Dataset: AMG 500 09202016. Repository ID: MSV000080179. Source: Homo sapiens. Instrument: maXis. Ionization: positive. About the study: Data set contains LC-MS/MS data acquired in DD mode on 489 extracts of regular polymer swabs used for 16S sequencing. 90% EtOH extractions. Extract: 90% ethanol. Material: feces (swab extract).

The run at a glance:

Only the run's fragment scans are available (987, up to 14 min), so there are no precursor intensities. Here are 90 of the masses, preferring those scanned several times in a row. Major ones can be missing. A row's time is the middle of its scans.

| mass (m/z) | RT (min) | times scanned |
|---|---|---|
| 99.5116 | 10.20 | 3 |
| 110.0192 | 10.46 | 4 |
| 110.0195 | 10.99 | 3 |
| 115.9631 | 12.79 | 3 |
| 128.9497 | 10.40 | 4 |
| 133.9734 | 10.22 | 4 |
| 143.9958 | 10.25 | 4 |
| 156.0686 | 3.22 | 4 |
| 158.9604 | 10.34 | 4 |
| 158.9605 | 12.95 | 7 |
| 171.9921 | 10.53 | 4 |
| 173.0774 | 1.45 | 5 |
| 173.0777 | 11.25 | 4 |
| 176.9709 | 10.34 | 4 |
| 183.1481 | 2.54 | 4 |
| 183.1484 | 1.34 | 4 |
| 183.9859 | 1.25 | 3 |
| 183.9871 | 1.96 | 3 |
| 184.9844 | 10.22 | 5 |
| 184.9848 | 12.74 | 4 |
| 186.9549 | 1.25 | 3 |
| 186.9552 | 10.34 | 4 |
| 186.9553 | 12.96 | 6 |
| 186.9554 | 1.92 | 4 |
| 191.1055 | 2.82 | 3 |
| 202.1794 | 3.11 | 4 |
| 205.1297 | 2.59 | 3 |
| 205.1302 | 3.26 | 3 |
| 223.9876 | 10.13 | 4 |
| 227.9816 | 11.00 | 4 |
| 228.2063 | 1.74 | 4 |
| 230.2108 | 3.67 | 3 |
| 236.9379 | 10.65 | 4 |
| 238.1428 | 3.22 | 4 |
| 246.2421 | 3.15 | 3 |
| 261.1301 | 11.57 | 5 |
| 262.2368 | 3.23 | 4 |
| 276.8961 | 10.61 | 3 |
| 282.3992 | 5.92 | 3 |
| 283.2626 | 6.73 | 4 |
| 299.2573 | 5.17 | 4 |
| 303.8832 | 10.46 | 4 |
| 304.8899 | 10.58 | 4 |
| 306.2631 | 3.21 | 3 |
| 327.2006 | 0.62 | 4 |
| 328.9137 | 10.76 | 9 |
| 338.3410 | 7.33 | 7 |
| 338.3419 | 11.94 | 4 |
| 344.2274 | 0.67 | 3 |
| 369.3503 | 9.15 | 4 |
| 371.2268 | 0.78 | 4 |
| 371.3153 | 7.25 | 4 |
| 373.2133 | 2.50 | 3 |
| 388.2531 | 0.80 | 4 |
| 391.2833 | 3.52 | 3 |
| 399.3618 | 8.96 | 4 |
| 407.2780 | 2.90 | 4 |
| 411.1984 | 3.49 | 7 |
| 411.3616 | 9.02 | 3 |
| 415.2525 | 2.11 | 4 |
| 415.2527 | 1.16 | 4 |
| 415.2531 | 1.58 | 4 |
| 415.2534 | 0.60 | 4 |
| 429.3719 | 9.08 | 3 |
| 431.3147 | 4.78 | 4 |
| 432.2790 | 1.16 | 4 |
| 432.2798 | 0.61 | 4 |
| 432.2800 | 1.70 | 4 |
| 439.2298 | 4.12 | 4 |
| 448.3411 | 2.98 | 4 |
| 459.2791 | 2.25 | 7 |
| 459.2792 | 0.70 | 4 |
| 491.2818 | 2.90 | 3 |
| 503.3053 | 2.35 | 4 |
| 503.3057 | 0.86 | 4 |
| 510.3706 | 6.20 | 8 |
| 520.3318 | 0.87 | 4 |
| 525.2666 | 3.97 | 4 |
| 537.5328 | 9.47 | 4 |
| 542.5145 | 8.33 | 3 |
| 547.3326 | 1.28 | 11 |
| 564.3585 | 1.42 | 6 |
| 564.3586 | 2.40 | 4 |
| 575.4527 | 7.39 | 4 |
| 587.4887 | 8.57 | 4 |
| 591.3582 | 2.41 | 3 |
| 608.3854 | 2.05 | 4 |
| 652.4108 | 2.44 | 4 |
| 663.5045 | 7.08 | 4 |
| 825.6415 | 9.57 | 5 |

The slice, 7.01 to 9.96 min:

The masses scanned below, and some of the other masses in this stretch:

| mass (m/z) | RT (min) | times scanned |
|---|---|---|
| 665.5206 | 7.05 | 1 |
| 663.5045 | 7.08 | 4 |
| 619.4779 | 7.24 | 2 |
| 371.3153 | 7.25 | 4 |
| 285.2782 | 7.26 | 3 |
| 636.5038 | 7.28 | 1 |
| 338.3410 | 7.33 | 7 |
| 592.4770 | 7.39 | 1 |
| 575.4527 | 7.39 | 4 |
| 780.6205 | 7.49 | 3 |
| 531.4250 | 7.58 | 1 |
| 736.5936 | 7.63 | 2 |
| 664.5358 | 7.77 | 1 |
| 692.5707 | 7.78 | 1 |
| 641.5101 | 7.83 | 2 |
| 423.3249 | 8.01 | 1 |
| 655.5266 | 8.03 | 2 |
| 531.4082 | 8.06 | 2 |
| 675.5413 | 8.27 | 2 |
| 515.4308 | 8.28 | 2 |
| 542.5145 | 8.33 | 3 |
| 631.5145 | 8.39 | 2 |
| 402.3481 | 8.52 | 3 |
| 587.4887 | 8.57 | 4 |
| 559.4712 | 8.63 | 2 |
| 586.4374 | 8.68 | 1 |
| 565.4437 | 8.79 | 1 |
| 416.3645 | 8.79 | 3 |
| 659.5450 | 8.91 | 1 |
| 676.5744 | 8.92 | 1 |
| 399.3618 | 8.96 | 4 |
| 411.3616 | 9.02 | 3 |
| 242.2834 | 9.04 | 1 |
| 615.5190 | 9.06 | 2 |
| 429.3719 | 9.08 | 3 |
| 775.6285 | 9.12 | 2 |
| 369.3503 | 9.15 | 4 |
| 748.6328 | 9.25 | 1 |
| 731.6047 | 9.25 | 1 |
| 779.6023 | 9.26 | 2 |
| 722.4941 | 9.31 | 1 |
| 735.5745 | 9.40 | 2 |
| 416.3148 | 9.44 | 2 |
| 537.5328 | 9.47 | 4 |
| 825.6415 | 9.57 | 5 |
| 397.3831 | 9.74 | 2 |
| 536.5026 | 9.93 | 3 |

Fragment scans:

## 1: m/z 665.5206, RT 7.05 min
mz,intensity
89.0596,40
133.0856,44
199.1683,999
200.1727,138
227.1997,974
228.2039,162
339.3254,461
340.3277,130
Ion formula C36H73O10+; adduct and structure open. Estimated probability 0.92. Likely class: Fatty Acyls.

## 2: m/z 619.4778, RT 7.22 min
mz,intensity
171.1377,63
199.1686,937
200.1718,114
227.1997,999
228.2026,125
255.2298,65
Ion formula C34H67O9+; adduct and structure open. This ion alone may not settle the call. Estimated probability 0.91.

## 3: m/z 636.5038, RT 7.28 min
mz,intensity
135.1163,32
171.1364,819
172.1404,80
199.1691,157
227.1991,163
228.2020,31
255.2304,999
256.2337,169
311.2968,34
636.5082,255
C34H70NO9+; most likely C34H66O9 as [M+NH4]+. No structure assigned. Estimated probability 0.95.
Candidates for C34H66O9 [M+NH4]+, with the chance of each: CCCCCCCCCCCCCC(=O)OCCOCCOCCOCCOCCOCCOC(=O)CCCCCCC (in silico): 0.20; CCCCCCCCCCCC(=O)OCCOCCOCCOCCOCCOCCOC(=O)CCCCCCCCC: 0.03; not listed: 0.77

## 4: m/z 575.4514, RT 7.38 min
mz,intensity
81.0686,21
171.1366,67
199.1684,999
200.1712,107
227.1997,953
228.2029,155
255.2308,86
Assigned product ions: 227.1997 C14H27O2+, 199.1684 C12H23O2+. [M+H]+ of C32H62O8; probably CCCCCCCCCCCC(=O)OCCOCCOCCOCCOCCOC(=O)CCCCCCCCC or a near isomer. Estimated probability 0.71. Likely class: Glycerolipids.

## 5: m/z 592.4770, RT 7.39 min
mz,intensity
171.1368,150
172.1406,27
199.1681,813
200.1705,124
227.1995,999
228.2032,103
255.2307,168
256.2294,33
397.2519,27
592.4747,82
Appears at about the same time as scan 4, and together they fit one molecule, C32H62O8, as [M+H]+ there and [M+NH4]+ here. That would make the ion C32H66NO8+.
Candidates for C32H62O8 [M+NH4]+, with the chance of each: CCCCCCCCCCCCCC(=O)OCCOCCOCCOCCOCCOC(=O)CCCCCCC (in silico): 0.16; CCCCCCCCCCCC(=O)OCCOCCOCCOCCOCCOC(=O)CCCCCCCCC: 0.03; not listed: 0.81

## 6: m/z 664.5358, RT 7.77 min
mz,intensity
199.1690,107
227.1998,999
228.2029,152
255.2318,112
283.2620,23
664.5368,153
Peaks explained: 255.2318 C16H31O2+, 227.1998 C14H27O2+, 199.1690 C12H23O2+. C36H74NO9+; most likely C36H70O9 as [M+NH4]+. No structure assigned. Estimated probability 0.93.

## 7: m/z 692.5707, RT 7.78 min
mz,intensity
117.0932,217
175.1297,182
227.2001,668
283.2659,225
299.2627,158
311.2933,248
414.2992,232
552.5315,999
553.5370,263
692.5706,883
Unassigned.

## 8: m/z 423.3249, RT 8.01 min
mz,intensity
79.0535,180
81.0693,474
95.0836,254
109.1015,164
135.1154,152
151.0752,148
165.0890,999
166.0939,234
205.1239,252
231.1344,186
Ion formula C29H43O2+; adduct and structure open. Estimated probability 0.97. Likely class: Prenol lipids.

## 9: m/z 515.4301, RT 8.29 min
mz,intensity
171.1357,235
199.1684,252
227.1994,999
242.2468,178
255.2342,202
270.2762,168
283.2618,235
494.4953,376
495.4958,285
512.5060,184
Fragment formulas: 227.1994 C14H27O2+, 199.1684 C12H23O2+. C30H59O6+; most likely C30H58O6 as [M+H]+. No structure assigned.

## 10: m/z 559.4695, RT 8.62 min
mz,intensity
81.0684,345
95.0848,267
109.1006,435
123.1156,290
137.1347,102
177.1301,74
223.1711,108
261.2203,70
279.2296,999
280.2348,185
Peaks explained: 279.2296 C18H31O2+, 109.1006 C8H13+, 81.0684 C6H9+. Ion formula C36H63O4+; adduct and structure open. Estimated probability 0.94. Likely class: Fatty Acyls.

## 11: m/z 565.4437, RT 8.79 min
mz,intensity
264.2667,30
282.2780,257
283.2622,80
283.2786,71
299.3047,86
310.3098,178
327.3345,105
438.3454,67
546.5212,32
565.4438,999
No annotation.

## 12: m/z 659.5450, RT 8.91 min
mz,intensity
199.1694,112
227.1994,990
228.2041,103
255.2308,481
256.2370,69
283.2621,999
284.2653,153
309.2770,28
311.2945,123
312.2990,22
Ion formula C38H75O8+; adduct and structure open. This ion alone may not settle the call. Estimated probability 0.93.

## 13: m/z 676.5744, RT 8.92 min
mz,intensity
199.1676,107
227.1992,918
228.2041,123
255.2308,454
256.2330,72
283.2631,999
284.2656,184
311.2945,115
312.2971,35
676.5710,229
[M+NH4]+ of C38H74O8; probably CCCCCCCCCCCCCCCC(=O)OCCOCCOCCOCCOCCOC(=O)CCCCCCCCCCC or a near isomer. Estimated probability 0.72.

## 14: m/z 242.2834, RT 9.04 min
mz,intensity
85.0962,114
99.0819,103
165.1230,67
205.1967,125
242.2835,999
Ion formula C16H36N+; adduct and structure open.

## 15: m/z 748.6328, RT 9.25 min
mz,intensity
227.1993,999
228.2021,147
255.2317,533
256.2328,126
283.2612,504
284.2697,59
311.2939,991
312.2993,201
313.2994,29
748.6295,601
Ranked ion formulas (unconfirmed): C48H82N3O3+ 0.32; C46H87NO4P+ 0.15.

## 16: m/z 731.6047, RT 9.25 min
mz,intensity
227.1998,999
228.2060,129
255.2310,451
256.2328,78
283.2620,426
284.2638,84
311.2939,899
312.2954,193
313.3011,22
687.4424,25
Ranked ion formulas (unconfirmed): C41H84N2O6P+ 0.36.

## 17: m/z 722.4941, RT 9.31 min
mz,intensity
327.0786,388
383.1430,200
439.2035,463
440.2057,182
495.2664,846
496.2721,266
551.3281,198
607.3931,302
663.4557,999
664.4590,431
Best ion formula, uncertain: C44H69NO5P+.

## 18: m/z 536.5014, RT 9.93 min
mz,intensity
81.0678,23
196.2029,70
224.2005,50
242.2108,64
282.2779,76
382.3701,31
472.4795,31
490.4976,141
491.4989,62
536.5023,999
Fragments: 490.4976 C33H64NO+, 282.2779 C18H36NO+, 242.2108 C14H28NO2+, 224.2005 C14H26NO+. Best ion formula, uncertain: C34H66NO3+. Estimated probability 0.53.

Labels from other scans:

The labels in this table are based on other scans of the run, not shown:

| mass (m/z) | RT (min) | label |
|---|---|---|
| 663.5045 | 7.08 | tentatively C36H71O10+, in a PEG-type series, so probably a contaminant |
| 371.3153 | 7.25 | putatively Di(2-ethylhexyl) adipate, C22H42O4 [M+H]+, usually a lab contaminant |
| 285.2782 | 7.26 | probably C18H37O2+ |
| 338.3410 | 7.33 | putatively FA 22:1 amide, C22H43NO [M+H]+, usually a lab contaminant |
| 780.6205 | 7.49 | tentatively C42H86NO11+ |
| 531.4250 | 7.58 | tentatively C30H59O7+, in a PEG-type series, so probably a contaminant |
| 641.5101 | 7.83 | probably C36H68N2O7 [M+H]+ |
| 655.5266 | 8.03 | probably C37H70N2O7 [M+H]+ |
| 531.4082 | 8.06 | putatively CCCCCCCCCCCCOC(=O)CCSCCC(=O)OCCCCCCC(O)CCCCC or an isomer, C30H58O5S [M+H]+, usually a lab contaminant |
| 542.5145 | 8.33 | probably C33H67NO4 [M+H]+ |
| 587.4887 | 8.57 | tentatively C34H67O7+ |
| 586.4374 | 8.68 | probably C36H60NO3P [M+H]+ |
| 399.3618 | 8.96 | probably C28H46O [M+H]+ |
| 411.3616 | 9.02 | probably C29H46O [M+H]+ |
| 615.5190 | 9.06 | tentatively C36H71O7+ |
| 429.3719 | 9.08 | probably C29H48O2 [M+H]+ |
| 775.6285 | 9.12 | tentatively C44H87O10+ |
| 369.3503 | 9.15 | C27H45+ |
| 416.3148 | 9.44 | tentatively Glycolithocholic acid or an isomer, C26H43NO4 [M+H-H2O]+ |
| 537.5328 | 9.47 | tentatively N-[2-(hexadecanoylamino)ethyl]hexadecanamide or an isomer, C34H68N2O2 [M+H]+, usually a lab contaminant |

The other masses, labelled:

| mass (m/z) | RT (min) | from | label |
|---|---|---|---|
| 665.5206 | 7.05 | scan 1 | C36H73O10+ |
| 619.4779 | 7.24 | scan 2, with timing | probably [M+H]+ of the molecule that gives 636.5038 (C34H66O9) |
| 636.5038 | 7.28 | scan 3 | probably C34H66O9 [M+NH4]+ |
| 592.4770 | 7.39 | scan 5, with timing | probably [M+NH4]+ of the molecule that gives 575.4527 (C32H62O8), usually a lab contaminant |
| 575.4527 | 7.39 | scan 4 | likely CCCCCCCCCCCC(=O)OCCOCCOCCOCCOCCOC(=O)CCCCCCCCC or an isomer, C32H62O8 [M+H]+, usually a lab contaminant |
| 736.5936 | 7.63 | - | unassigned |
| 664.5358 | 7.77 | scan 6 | probably C36H70O9 [M+NH4]+ |
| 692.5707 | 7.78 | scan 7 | unassigned |
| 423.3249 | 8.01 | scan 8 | C29H43O2+ |
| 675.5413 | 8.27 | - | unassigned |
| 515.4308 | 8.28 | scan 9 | probably C30H58O6 [M+H]+ |
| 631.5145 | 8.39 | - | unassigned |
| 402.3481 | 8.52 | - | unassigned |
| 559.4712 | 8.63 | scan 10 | C36H63O4+ |
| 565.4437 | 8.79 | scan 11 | unassigned |
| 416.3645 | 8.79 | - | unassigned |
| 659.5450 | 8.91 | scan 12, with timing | probably [M+H]+ of the molecule that gives 676.5744 (C38H74O8), usually a lab contaminant |
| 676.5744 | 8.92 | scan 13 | likely CCCCCCCCCCCCCCCC(=O)OCCOCCOCCOCCOCCOC(=O)CCCCCCCCCCC or an isomer, C38H74O8 [M+NH4]+, usually a lab contaminant |
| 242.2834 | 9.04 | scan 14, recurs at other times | probably C16H36N+ (perhaps background, or a peak's tail) |
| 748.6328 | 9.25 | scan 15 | unassigned |
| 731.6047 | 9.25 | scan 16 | unassigned |
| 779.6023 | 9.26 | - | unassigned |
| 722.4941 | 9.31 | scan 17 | tentatively C44H69NO5P+ |
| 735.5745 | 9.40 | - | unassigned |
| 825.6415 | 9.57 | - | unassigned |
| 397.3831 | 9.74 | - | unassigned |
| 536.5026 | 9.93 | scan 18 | tentatively C34H66NO3+ |

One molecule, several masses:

- At 7.28 min, 2 masses probably come from one molecule, C34H66O9: 636.5038 [M+NH4]+ and 619.4779 [M+H]+.
- At 7.39 min, 2 masses probably come from one molecule, likely CCCCCCCCCCCC(=O)OCCOCCOCCOCCOCCOC(=O)CCCCCCCCC or an isomer (C32H62O8), usually a lab contaminant: 575.4527 [M+H]+ and 592.4770 [M+NH4]+.
- At 8.92 min, 2 masses probably come from one molecule, likely CCCCCCCCCCCCCCCC(=O)OCCOCCOCCOCCOCCOC(=O)CCCCCCCCCCC or an isomer (C38H74O8), usually a lab contaminant: 676.5744 [M+NH4]+ and 659.5450 [M+H]+.